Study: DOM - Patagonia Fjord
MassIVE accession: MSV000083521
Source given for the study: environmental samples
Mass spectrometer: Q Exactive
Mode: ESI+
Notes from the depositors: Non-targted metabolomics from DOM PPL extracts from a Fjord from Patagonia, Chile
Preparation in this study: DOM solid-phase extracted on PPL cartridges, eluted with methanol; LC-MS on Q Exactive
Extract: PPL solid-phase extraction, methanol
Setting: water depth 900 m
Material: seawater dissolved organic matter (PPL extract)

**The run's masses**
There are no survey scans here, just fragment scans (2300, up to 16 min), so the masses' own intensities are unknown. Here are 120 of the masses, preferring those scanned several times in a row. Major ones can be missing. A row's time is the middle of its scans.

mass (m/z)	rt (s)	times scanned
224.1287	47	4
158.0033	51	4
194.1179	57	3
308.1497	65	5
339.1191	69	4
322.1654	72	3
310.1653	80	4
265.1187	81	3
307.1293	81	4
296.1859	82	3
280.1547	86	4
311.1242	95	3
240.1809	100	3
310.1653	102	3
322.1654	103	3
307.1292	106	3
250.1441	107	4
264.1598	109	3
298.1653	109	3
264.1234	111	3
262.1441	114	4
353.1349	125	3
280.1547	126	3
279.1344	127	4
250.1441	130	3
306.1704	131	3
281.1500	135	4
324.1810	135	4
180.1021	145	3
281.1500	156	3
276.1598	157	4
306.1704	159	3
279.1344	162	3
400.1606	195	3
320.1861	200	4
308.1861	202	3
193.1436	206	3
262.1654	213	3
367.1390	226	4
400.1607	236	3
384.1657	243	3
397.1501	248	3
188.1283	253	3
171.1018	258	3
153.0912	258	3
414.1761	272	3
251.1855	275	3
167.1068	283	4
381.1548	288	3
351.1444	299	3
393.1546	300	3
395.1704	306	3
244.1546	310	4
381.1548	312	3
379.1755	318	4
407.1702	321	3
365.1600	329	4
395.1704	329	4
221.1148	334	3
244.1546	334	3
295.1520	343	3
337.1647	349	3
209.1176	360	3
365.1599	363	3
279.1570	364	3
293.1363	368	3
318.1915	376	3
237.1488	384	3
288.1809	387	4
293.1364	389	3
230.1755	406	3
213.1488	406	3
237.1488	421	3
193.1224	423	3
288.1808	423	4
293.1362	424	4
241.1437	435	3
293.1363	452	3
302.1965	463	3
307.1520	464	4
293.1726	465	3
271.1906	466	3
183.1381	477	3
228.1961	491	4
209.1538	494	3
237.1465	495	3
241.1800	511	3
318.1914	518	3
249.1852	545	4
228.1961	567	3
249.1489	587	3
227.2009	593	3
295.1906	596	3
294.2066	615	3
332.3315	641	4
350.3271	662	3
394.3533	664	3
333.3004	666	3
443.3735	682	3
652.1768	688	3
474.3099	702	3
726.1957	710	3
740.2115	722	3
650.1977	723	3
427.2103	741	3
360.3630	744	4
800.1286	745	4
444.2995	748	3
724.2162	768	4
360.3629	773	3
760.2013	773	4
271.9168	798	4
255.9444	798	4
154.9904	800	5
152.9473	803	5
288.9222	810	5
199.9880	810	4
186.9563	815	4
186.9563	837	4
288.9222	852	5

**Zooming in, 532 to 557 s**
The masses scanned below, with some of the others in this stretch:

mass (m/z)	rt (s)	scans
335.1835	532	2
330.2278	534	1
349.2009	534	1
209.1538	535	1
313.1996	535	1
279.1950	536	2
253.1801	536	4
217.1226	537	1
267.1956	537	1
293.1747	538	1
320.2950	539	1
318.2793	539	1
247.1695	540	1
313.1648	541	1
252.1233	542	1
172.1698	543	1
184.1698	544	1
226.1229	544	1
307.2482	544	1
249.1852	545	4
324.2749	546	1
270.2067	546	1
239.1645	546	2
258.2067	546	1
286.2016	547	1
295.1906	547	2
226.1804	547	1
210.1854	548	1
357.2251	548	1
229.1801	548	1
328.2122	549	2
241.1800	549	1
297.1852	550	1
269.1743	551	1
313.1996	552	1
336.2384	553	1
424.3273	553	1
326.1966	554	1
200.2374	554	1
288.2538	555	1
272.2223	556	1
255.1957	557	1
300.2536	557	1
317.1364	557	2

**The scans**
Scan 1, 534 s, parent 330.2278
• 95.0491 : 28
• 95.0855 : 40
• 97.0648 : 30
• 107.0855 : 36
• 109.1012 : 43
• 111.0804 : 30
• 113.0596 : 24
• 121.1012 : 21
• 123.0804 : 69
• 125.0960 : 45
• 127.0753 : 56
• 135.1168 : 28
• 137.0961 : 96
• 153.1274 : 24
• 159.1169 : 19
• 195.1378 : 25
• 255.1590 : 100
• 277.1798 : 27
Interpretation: Ion formula C17H32NO5+; adduct and structure open.
Fragment ions: 277.1798 = C17H25O3+ loss of 2 H2O + NH3 | 255.1590 = C14H23O4+ loss of C3H9NO | 195.1378 = C12H19O2+ | 159.1169 = C12H15+ | 153.1274 = C10H17O+ | 137.0961 = C9H13O+ | 135.1168 = C10H15+ | 127.0753 = C7H11O2+ | 125.0960 = C8H13O+ | 113.0596 = C6H9O2+ | 111.0804 = C7H11O+ | 109.1012 = C8H13+ | 107.0855 = C8H11+ | 97.0648 = C6H9O+ | 95.0855 = C7H11+ | 95.0491 = C6H7O+

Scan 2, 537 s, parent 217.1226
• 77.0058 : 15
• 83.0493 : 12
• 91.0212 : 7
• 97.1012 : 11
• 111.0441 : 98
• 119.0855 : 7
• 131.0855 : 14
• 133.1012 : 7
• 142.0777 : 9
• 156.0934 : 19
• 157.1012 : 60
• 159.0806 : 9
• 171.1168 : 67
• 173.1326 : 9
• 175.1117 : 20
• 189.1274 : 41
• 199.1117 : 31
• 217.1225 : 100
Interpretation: Ion formula C14H17O2+; adduct and structure open.
Fragment ions: 217.1225 = C14H17O2+ (precursor) | 199.1117 = C14H15O+ loss of H2O | 189.1274 = C13H17O+ loss of CO | 175.1117 = C12H15O+ loss of C2H2O | 173.1326 = C13H17+ loss of CO2 | 171.1168 = C13H15+ loss of CH2O2 | 159.0806 = C11H11O+ loss of C3H6O | 157.1012 = C12H13+ loss of C2H4O2 | 156.0934 = C12H12+• | 133.1012 = C10H13+ loss of C4H4O2 | 131.0855 = C10H11+ loss of C4H6O2 | 119.0855 = C9H11+ loss of C5H6O2 | 111.0441 = C6H7O2+ | 97.1012 = C7H13+ | 83.0493 = C5H7O+

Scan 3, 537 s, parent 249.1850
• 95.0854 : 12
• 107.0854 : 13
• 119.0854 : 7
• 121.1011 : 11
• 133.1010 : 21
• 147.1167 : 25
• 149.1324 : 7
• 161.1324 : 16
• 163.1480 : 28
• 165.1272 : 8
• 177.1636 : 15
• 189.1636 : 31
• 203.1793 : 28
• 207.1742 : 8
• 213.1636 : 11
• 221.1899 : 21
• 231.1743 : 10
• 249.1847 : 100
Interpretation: Ion formula C16H25O2+; adduct and structure open.
Fragment ions: 249.1847 = C16H25O2+ (precursor) | 231.1743 = C16H23O+ loss of H2O | 221.1899 = C15H25O+ loss of CO | 213.1636 = C16H21+ loss of 2 H2O | 207.1742 = C14H23O+ loss of C2H2O | 203.1793 = C15H23+ loss of CH2O2 | 189.1636 = C14H21+ loss of C2H4O2 | 177.1636 = C13H21+ loss of C3H4O2 | 165.1272 = C11H17O+ loss of C5H8O | 163.1480 = C12H19+ loss of C4H6O2 | 161.1324 = C12H17+ loss of C4H8O2 | 149.1324 = C11H17+ | 147.1167 = C11H15+ | 133.1010 = C10H13+ | 119.0854 = C9H11+ | 107.0854 = C8H11+ | 95.0854 = C7H11+

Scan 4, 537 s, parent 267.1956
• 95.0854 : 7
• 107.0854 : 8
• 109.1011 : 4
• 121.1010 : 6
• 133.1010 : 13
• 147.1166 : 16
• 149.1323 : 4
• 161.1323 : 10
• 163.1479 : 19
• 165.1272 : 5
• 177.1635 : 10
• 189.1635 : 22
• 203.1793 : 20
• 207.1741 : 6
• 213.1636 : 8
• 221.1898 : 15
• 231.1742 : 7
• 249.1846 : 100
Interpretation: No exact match. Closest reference: 12,15-dihydroxy-7-methyl-8-oxabicyclo[11.3.0]hexadeca-2,10-dien-9-one, CC1CCCC=CC2CC(O)CC2C(O)C=CC(=O)O1 ([M+H-H2O]+ 263.1642), shifted by +4.0313 (+H4). Ion formula C16H27O3+. Most simply four more hydrogens, position undetermined. The scaffold is a hypothesis.
Fragment ions: 249.1846 = C16H25O2+ loss of H2O | 231.1742 = C16H23O+ loss of 2 H2O | 221.1898 = C15H25O+ loss of CH2O2 | 213.1636 = C16H21+ loss of 3 H2O | 207.1741 = C14H23O+ loss of C2H4O2 | 203.1793 = C15H23+ loss of CH2O2 + H2O | 189.1635 = C14H21+ loss of C2H6O3 | 177.1635 = C13H21+ loss of C3H6O3 | 163.1479 = C12H19+ | 161.1323 = C12H17+ | 149.1323 = C11H17+ | 147.1166 = C11H15+ | 133.1010 = C10H13+ | 109.1011 = C8H13+ | 107.0854 = C8H11+ | 95.0854 = C7H11+

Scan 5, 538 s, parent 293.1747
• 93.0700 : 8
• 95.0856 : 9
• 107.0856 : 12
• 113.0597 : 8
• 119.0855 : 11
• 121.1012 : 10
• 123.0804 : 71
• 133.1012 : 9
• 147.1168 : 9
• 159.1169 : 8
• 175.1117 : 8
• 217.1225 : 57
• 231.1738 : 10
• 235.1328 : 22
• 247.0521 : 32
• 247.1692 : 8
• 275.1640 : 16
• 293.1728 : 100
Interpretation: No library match. No formula scored well. Mass differences fit H2O to 275.1640, CH2O2 to 247.1692, C6H10O4 to 147.1168. By mass alone: 159.1169 C12H15+, 147.1168 C11H15+, 133.1012 C10H13+, 119.0855 C9H11+, 113.0597 C6H9O2+, 107.0856 C8H11+, 95.0856 C7H11+, 93.0700 C7H9+.

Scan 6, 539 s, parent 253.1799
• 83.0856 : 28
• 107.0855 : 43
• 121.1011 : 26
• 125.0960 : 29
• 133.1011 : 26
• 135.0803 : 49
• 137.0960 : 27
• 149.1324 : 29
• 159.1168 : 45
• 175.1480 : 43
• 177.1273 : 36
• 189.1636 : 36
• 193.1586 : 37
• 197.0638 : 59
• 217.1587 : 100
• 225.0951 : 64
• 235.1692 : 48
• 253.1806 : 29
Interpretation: C15H25O3+; most likely C15H24O3 as [M+H]+. No structure assigned.
Fragment ions: 253.1806 = C15H25O3+ (precursor) | 235.1692 = C15H23O2+ loss of H2O | 217.1587 = C15H21O+ loss of 2 H2O | 193.1586 = C13H21O+ loss of C2H4O2 | 189.1636 = C14H21+ loss of CH2O2 + H2O | 177.1273 = C12H17O+ loss of C3H8O2 | 175.1480 = C13H19+ loss of C2H6O3 | 159.1168 = C12H15+ | 149.1324 = C11H17+ | 137.0960 = C9H13O+ | 135.0803 = C9H11O+ | 133.1011 = C10H13+ | 125.0960 = C8H13O+ | 107.0855 = C8H11+ | 83.0856 = C6H11+

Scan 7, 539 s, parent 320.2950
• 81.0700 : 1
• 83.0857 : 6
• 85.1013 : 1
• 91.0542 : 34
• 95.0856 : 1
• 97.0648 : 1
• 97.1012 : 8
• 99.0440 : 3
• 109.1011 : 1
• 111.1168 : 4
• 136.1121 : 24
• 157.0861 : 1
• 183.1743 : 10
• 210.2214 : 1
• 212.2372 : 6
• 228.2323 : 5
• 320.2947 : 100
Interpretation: C21H38NO+; most likely C21H38NO as [M]+. No structure assigned. Likely class: Benzene and substituted derivatives.
Fragment ions: 320.2947 = C21H38NO+ (precursor) | 228.2323 = C14H30NO+ loss of C7H8 | 212.2372 = C14H30N+ | 183.1743 = C12H23O+ | 136.1121 = C9H14N+ | 111.1168 = C8H15+ | 97.1012 = C7H13+ | 91.0542 = C7H7+ | 83.0857 = C6H11+

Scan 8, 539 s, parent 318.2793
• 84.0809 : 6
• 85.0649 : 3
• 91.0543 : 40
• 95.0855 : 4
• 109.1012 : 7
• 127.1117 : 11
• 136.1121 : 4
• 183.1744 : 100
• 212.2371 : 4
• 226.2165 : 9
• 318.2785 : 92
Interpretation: Ion formula C21H36NO+; adduct and structure open. Likely class: Benzene and substituted derivatives.
Fragment ions: 318.2785 = C21H36NO+ (precursor) | 226.2165 = C14H28NO+ loss of C7H8 | 183.1744 = C12H23O+ | 136.1121 = C9H14N+ | 127.1117 = C8H15O+ | 109.1012 = C8H13+ | 91.0543 = C7H7+ | 84.0809 = C5H10N+

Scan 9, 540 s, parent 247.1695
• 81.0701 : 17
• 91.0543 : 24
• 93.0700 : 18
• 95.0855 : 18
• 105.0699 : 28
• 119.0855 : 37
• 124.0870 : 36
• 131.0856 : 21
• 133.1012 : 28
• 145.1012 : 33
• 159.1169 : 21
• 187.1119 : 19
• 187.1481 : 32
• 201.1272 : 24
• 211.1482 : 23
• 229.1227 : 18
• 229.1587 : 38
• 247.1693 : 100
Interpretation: Ion formula C16H23O2+; adduct and structure open.
Fragment ions: 247.1693 = C16H23O2+ (precursor) | 229.1587 = C16H21O+ loss of H2O | 211.1482 = C16H19+ loss of 2 H2O | 201.1272 = C14H17O+ loss of C2H6O | 187.1481 = C14H19+ loss of C2H4O2 | 187.1119 = C13H15O+ loss of C3H8O | 159.1169 = C12H15+ loss of C4H8O2 | 145.1012 = C11H13+ | 133.1012 = C10H13+ | 131.0856 = C10H11+ | 119.0855 = C9H11+ | 105.0699 = C8H9+ | 95.0855 = C7H11+ | 93.0700 = C7H9+ | 91.0543 = C7H7+ | 81.0701 = C6H9+

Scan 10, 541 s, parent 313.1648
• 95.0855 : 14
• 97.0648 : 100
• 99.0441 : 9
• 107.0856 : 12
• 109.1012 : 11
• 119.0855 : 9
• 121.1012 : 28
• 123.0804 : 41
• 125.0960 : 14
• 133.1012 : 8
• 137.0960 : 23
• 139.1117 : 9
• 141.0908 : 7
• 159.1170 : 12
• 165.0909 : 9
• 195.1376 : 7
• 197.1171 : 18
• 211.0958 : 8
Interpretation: C16H25O6+; most likely C16H24O6 as [M+H]+. No structure assigned.
Fragment ions: 211.0958 = C11H15O4+ | 197.1171 = C11H17O3+ | 195.1376 = C12H19O2+ | 165.0909 = C10H13O2+ | 159.1170 = C12H15+ | 141.0908 = C8H13O2+ | 139.1117 = C9H15O+ | 137.0960 = C9H13O+ | 133.1012 = C10H13+ | 125.0960 = C8H13O+ | 119.0855 = C9H11+ | 109.1012 = C8H13+ | 107.0856 = C8H11+ | 99.0441 = C5H7O2+ | 97.0648 = C6H9O+ | 95.0855 = C7H11+

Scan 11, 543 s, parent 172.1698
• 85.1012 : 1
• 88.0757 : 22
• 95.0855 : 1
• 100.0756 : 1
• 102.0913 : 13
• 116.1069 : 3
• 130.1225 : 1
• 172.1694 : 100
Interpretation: C10H22NO+; most likely C10H21NO as [M+H]+. No structure assigned.
Fragment ions: 172.1694 = C10H22NO+ (precursor) | 116.1069 = C6H14NO+ loss of C4H8 | 102.0913 = C5H12NO+ loss of C5H10 | 100.0756 = C5H10NO+ loss of C5H12 | 88.0757 = C4H10NO+ loss of C6H12 | 85.1012 = C6H13+ loss of C4H9NO
Structure candidates for C10H21NO [M+H]+, most likely first: 20% Decanamide, CCCCCCCCCC(N)=O | 80% none of these

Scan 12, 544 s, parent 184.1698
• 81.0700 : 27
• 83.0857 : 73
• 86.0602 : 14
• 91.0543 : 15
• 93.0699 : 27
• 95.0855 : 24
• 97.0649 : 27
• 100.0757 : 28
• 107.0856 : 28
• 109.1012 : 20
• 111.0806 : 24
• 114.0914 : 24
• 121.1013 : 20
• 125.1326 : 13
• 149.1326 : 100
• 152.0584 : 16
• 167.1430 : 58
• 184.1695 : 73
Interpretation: Ion formula C11H22NO+; adduct and structure open.
Fragment ions: 184.1695 = C11H22NO+ (precursor) | 167.1430 = C11H19O+ loss of NH3 | 149.1326 = C11H17+ loss of H2O + NH3 | 125.1326 = C9H17+ loss of C2H5NO | 114.0914 = C6H12NO+ loss of C5H10 | 111.0806 = C7H11O+ loss of C4H11N | 109.1012 = C8H13+ loss of C3H9NO | 107.0856 = C8H11+ | 100.0757 = C5H10NO+ loss of C6H12 | 97.0649 = C6H9O+ loss of C5H13N | 95.0855 = C7H11+ loss of C4H11NO | 93.0699 = C7H9+ | 91.0543 = C7H7+ | 86.0602 = C4H8NO+ loss of C7H14 | 83.0857 = C6H11+ | 81.0700 = C6H9+
Structure candidates for C11H23NO2 [M+H-H2O]+, most likely first: 5% 3-hydroxyundecanamide, CCCCCCCCC(O)CC(N)=O | 95% none of these

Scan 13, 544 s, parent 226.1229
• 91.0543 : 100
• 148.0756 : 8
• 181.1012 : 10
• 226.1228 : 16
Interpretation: Ion formula C15H16NO+; adduct and structure open.
Fragment ions: 226.1228 = C15H16NO+ (precursor) | 181.1012 = C14H13+ loss of CH3NO | 148.0756 = C9H10NO+ loss of C6H6 | 91.0543 = C7H7+

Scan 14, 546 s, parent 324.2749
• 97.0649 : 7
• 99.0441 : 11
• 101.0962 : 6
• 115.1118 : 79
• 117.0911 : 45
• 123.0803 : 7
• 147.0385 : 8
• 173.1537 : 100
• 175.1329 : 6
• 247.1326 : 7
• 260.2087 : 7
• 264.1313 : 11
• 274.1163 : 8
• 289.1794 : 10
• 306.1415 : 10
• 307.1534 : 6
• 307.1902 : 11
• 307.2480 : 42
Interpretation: C16H38NO5+; most likely C16H34O5 as [M+NH4]+. No structure assigned. Likely class: Organooxygen compounds.
Fragment ions: 307.2480 = C16H35O5+ loss of NH3 | 175.1329 = C9H19O3+ | 173.1537 = C10H21O2+ | 117.0911 = C6H13O2+ | 115.1118 = C7H15O+ | 101.0962 = C6H13O+ | 99.0441 = C5H7O2+ | 97.0649 = C6H9O+
Structure candidates for C16H34O5 [M+NH4]+, most likely first: 45% CCCCOCC(C)OCC(C)OCC(C)OCC(C)O | 16% 3-[3-[3-(3-butoxypropoxy)propoxy]propoxy]propan-1-ol, CCCCOCCCOCCCOCCCOCCCO | 4% 2-[2-[2-(2-butoxypropoxy)propoxy]propoxy]propan-1-ol, CCCCOC(C)COC(C)COC(C)COC(C)CO | 35% none of these

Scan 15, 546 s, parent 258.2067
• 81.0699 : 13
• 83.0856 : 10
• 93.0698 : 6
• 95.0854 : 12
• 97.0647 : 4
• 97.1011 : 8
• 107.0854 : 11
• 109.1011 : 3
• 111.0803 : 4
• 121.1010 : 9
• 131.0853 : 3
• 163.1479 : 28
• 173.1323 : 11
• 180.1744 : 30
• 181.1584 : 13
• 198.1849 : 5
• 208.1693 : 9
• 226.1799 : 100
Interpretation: C14H28NO3+; most likely C14H27NO3 as [M+H]+. No structure assigned. Likely class: Fatty Acyls.
Fragment ions: 226.1799 = C13H24NO2+ loss of CH4O | 208.1693 = C13H22NO+ | 198.1849 = C12H24NO+ loss of C2H4O2 | 181.1584 = C12H21O+ loss of C2H7NO2 | 180.1744 = C12H22N+ loss of C2H6O3 | 173.1323 = C13H17+ | 163.1479 = C12H19+ | 111.0803 = C7H11O+ | 107.0854 = C8H11+ | 97.1011 = C7H13+ | 95.0854 = C7H11+ | 93.0698 = C7H9+ | 83.0856 = C6H11+ | 81.0699 = C6H9+
Structure candidates for C14H27NO3 [M+H]+, most likely first: 9% COC(=O)CCCCCCCCCCCC(N)=O (in silico) | 3% 14-amino-14-oxotetradecanoic acid, NC(=O)CCCCCCCCCCCCC(=O)O (in silico) | 88% none of these

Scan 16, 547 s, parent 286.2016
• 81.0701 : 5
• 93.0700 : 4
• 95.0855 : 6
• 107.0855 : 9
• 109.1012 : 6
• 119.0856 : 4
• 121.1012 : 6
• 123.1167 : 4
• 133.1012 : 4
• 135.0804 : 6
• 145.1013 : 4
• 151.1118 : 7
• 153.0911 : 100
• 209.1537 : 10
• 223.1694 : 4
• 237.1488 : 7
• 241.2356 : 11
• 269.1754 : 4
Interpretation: Precursor ion composition C15H28NO4+; no structure assigned.
Fragment ions: 269.1754 = C15H25O4+ loss of NH3 | 237.1488 = C14H21O3+ | 223.1694 = C14H23O2+ loss of CH5NO2 | 209.1537 = C13H21O2+ loss of C2H7NO2 | 153.0911 = C9H13O2+ | 151.1118 = C10H15O+ | 145.1013 = C11H13+ | 135.0804 = C9H11O+ | 133.1012 = C10H13+ | 123.1167 = C9H15+ | 119.0856 = C9H11+ | 109.1012 = C8H13+ | 107.0855 = C8H11+ | 95.0855 = C7H11+ | 93.0700 = C7H9+ | 81.0701 = C6H9+

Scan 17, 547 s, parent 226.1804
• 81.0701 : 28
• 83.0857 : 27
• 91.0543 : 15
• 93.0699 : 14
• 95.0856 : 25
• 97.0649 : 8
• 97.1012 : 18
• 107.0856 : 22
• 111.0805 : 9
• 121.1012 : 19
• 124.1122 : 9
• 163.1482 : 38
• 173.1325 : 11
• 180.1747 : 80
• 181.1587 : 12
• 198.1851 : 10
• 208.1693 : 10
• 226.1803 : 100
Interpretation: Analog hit: Brassylic acid | O=C(O)CCCCCCCCCCCC(=O)O | [M+H-H2O]+ | delta -0.9840 | +HN -O. That gives C13H24NO2+. Probably O replaced by NH (such as acid to amide); the site is not known. Treat the relationship as a lead only.
Fragment ions: 226.1803 = C13H24NO2+ (precursor) | 208.1693 = C13H22NO+ loss of H2O | 181.1587 = C12H21O+ loss of CH3NO | 180.1747 = C12H22N+ loss of CH2O2 | 173.1325 = C13H17+ loss of 2 H2O + NH3 | 163.1482 = C12H19+ loss of CH5NO2 | 124.1122 = C8H14N+ | 111.0805 = C7H11O+ | 107.0856 = C8H11+ | 97.1012 = C7H13+ | 97.0649 = C6H9O+ | 95.0856 = C7H11+ | 93.0699 = C7H9+ | 91.0543 = C7H7+ | 83.0857 = C6H11+ | 81.0701 = C6H9+

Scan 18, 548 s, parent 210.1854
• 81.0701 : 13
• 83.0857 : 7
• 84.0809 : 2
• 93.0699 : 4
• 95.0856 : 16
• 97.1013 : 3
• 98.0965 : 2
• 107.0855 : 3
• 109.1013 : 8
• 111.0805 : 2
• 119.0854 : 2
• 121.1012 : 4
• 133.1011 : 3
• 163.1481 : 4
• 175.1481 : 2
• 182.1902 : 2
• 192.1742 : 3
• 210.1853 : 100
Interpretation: Ion formula C13H24NO+; adduct and structure open.
Fragment ions: 210.1853 = C13H24NO+ (precursor) | 192.1742 = C13H22N+ loss of H2O | 182.1902 = C12H24N+ loss of CO | 175.1481 = C13H19+ loss of H2O + NH3 | 163.1481 = C12H19+ loss of CH5NO | 133.1011 = C10H13+ | 111.0805 = C7H11O+ loss of C6H13N | 109.1013 = C8H13+ | 107.0855 = C8H11+ | 98.0965 = C6H12N+ | 97.1013 = C7H13+ | 95.0856 = C7H11+ | 93.0699 = C7H9+ | 84.0809 = C5H10N+ | 83.0857 = C6H11+ | 81.0701 = C6H9+

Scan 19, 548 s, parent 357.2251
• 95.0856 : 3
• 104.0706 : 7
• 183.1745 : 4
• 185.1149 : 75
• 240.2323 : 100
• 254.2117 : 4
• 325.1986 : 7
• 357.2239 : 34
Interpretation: Ion formula C17H34NaO6+; adduct and structure open. This ion alone may not settle the call.

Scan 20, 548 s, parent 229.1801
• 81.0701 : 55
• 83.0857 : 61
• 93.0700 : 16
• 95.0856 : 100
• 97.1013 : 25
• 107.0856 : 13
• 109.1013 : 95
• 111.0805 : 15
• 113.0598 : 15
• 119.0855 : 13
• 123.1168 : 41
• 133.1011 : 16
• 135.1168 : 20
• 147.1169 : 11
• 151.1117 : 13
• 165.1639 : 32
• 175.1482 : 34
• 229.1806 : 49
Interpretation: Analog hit: Brassylic acid | O=C(O)CCCCCCCCCCCC(=O)O | [M+H-H2O]+ | delta +2.0157 | +H2. That gives C13H25O3+. The formula is firmer than the structure.
Fragment ions: 229.1806 = C13H25O3+ (precursor) | 175.1482 = C13H19+ loss of 3 H2O | 165.1639 = C12H21+ loss of CH2O2 + H2O | 147.1169 = C11H15+ | 135.1168 = C10H15+ | 133.1011 = C10H13+ | 123.1168 = C9H15+ | 119.0855 = C9H11+ | 111.0805 = C7H11O+ | 109.1013 = C8H13+ | 107.0856 = C8H11+ | 97.1013 = C7H13+ | 95.0856 = C7H11+ | 93.0700 = C7H9+ | 83.0857 = C6H11+ | 81.0701 = C6H9+

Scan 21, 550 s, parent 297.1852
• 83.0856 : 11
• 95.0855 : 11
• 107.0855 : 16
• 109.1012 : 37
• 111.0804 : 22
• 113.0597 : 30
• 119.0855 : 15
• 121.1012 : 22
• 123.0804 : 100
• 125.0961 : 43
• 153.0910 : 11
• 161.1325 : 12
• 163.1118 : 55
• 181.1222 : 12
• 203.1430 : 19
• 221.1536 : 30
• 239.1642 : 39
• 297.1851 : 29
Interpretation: Ion formula C20H25O2+; adduct and structure open.
Fragment ions: 297.1851 = C20H25O2+ (precursor) | 221.1536 = C14H21O2+ loss of C6H4 | 203.1430 = C14H19O+ loss of C6H6O | 181.1222 = C11H17O2+ | 163.1118 = C11H15O+ | 161.1325 = C12H17+ | 153.0910 = C9H13O2+ | 125.0961 = C8H13O+ | 119.0855 = C9H11+ | 113.0597 = C6H9O2+ | 111.0804 = C7H11O+ | 109.1012 = C8H13+ | 107.0855 = C8H11+ | 95.0855 = C7H11+ | 83.0856 = C6H11+

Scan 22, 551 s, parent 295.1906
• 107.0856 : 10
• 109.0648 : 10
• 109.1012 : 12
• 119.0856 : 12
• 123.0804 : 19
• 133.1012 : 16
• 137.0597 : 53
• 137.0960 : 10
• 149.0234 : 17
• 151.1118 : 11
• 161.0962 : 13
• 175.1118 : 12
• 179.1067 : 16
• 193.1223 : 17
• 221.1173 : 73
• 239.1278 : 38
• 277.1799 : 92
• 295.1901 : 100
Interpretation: C17H27O4+; most likely C17H26O4 as [M+H]+. No structure assigned.
Fragment ions: 295.1901 = C17H27O4+ (precursor) | 277.1799 = C17H25O3+ loss of H2O | 239.1278 = C13H19O4+ loss of C4H8 | 221.1173 = C13H17O3+ loss of C4H10O | 193.1223 = C12H17O2+ | 179.1067 = C11H15O2+ | 175.1118 = C12H15O+ | 161.0962 = C11H13O+ | 151.1118 = C10H15O+ | 149.0234 = C8H5O3+ | 137.0960 = C9H13O+ | 137.0597 = C8H9O2+ | 133.1012 = C10H13+ | 119.0856 = C9H11+ | 109.1012 = C8H13+ | 109.0648 = C7H9O+ | 107.0856 = C8H11+
Structure candidates for C17H26O4 [M+H]+, most likely first: 12% CC(C)(C)C1=CC(O)(CCC(=O)O)C=C(C(C)(C)C)C1=O | 88% none of these

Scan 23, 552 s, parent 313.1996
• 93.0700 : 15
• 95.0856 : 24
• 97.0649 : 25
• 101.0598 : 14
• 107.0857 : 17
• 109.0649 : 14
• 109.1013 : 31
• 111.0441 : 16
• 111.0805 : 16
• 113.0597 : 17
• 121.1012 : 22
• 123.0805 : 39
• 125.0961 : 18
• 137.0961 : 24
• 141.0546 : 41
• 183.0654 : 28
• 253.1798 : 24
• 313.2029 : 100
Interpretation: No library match. No formula scored well. By mass alone: 141.0546 C7H9O3+, 137.0961 C9H13O+, 125.0961 C8H13O+, 113.0597 C6H9O2+, 111.0805 C7H11O+, 111.0441 C6H7O2+, 109.1013 C8H13+, 109.0649 C7H9O+, 107.0857 C8H11+, 101.0598 C5H9O2+, 97.0649 C6H9O+, 95.0856 C7H11+, 93.0700 C7H9+.

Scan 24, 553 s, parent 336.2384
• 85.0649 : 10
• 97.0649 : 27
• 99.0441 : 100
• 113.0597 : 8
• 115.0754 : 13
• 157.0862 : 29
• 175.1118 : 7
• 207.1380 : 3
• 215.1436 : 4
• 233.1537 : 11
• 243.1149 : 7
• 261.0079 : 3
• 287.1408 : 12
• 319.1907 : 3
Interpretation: C16H34NO6+; most likely C16H30O6 as [M+NH4]+. No structure assigned.
Fragment ions: 233.1537 = C15H21O2+ | 175.1118 = C12H15O+ | 157.0862 = C8H13O3+ | 115.0754 = C6H11O2+ | 113.0597 = C6H9O2+ | 99.0441 = C5H7O2+ | 97.0649 = C6H9O+ | 85.0649 = C5H9O+

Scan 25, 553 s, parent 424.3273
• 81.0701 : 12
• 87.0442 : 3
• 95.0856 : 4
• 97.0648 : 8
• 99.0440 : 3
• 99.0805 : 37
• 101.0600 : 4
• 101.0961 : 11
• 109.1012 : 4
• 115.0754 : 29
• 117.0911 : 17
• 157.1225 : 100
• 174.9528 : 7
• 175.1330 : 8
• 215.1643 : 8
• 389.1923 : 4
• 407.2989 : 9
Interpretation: [M+NH4]+ of C21H42O7; best candidate, uncertain: C=CCOCC(C)OCC(C)OCC(C)OCC(C)OCC(C)OCC(C)O. Likely class: Organooxygen compounds.
Fragment ions: 215.1643 = C12H23O3+ | 175.1330 = C9H19O3+ | 157.1225 = C9H17O2+ | 117.0911 = C6H13O2+ | 115.0754 = C6H11O2+ | 101.0961 = C6H13O+ | 101.0600 = C5H9O2+ | 99.0805 = C6H11O+ | 97.0648 = C6H9O+ | 81.0701 = C6H9+
Structure candidates for C21H42O7 [M+NH4]+, most likely first: 60% C=CCOCC(C)OCC(C)OCC(C)OCC(C)OCC(C)OCC(C)O | 40% none of these

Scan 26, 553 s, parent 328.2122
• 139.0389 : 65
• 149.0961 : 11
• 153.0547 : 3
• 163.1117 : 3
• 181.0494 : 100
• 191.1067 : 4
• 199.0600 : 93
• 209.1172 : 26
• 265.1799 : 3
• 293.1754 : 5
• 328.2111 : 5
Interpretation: C17H30NO5+; most likely C17H26O5 as [M+NH4]+. No structure assigned.
Fragment ions: 328.2111 = C17H30NO5+ (precursor) | 293.1754 = C17H25O4+ loss of H2O + NH3 | 209.1172 = C12H17O3+ | 199.0600 = C9H11O5+ | 149.0961 = C10H13O+ | 139.0389 = C7H7O3+

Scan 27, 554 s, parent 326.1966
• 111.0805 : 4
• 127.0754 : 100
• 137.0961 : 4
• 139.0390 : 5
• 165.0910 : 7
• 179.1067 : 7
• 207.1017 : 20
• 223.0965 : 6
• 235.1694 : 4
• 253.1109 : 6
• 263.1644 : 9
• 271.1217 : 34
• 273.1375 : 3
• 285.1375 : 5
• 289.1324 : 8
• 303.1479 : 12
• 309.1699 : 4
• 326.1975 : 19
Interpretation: C17H28NO5+; most likely C17H24O5 as [M+NH4]+. No structure assigned.
Fragment ions: 326.1975 = C17H28NO5+ (precursor) | 309.1699 = C17H25O5+ loss of NH3 | 263.1644 = C16H23O3+ loss of CH5NO2 | 223.0965 = C12H15O4+ | 207.1017 = C12H15O3+ | 179.1067 = C11H15O2+ | 165.0910 = C10H13O2+ | 139.0390 = C7H7O3+ | 127.0754 = C7H11O2+ | 111.0805 = C7H11O+

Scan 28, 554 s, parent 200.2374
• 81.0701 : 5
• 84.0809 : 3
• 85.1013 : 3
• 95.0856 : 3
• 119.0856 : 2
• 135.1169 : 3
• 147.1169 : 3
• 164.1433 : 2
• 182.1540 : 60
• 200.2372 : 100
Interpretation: Ion formula probably C13H30N+. A better scan would help confirm this.

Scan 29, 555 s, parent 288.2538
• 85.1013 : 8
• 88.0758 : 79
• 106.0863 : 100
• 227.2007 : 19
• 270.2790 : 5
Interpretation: [M+H]+ of C16H33NO3: Lauryl diethanolamide, CCCCCCCCCCCC(=O)N(CCO)CCO, or an isomer much like it. Likely class: Fatty Acyls.
Fragment ions: 227.2007 = C14H27O2+ loss of C2H7NO | 106.0863 = C4H12NO2+ | 88.0758 = C4H10NO+ | 85.1013 = C6H13+
Structure candidates for C16H33NO3 [M+H]+, most likely first: 16% Lauryl diethanolamide, CCCCCCCCCCCC(=O)N(CCO)CCO | 84% none of these

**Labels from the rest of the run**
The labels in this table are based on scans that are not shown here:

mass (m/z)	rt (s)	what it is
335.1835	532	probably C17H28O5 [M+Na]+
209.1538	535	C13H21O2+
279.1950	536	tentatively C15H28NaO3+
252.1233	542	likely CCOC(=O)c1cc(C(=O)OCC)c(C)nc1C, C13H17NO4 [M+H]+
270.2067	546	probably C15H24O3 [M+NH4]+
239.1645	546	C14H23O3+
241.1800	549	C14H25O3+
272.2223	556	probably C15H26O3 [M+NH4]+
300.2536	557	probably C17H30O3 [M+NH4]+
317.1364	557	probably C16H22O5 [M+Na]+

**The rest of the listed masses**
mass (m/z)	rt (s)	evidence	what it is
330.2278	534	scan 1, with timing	probably [M+NH4]+ of the molecule that gives 335.1835 (C17H28O5)
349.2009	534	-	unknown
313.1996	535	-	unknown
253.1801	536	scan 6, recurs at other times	probably C15H24O3 [M+H]+ (perhaps background, or a peak's tail)
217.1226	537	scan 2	C14H17O2+
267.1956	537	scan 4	C16H27O3+
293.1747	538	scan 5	unknown
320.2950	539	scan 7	probably C21H38NO [M]+
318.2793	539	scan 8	C21H36NO+
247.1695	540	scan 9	C16H23O2+
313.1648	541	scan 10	probably C16H24O6 [M+H]+
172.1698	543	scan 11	probably C10H21NO [M+H]+
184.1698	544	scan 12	C11H22NO+
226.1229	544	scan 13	C15H16NO+
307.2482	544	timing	probably [M+H]+ of the molecule that gives 324.2749 (C16H34O5)
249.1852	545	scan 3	C16H25O2+
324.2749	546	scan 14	probably C16H34O5 [M+NH4]+
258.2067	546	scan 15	probably C14H27NO3 [M+H]+
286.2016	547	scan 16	C15H28NO4+
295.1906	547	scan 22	probably C17H26O4 [M+H]+
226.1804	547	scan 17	C13H24NO2+
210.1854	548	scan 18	C13H24NO+
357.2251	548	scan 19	probably C17H34NaO6+
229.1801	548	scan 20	C13H25O3+
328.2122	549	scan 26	probably C17H26O5 [M+NH4]+
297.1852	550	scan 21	C20H25O2+
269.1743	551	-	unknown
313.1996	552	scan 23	unknown
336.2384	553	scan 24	probably C16H30O6 [M+NH4]+
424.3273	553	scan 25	tentatively C=CCOCC(C)OCC(C)OCC(C)OCC(C)OCC(C)OCC(C)O, C21H42O7 [M+NH4]+, usually a lab contaminant
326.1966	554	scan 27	probably C17H24O5 [M+NH4]+
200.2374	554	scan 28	tentatively C13H30N+
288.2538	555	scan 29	Lauryl diethanolamide or an isomer, C16H33NO3 [M+H]+, usually a lab contaminant
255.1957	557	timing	probably [M+H]+ of the molecule that gives 272.2223 (C15H26O3)

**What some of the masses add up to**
- At 532 s, 2 masses probably come from one molecule, C17H28O5: 335.1835 [M+Na]+ and 330.2278 [M+NH4]+.
- At 546 s, 2 masses probably come from one molecule, C16H34O5: 324.2749 [M+NH4]+ and 307.2482 [M+H]+.
- At 556 s, 2 masses probably come from one molecule, C15H26O3: 272.2223 [M+NH4]+ and 255.1957 [M+H]+.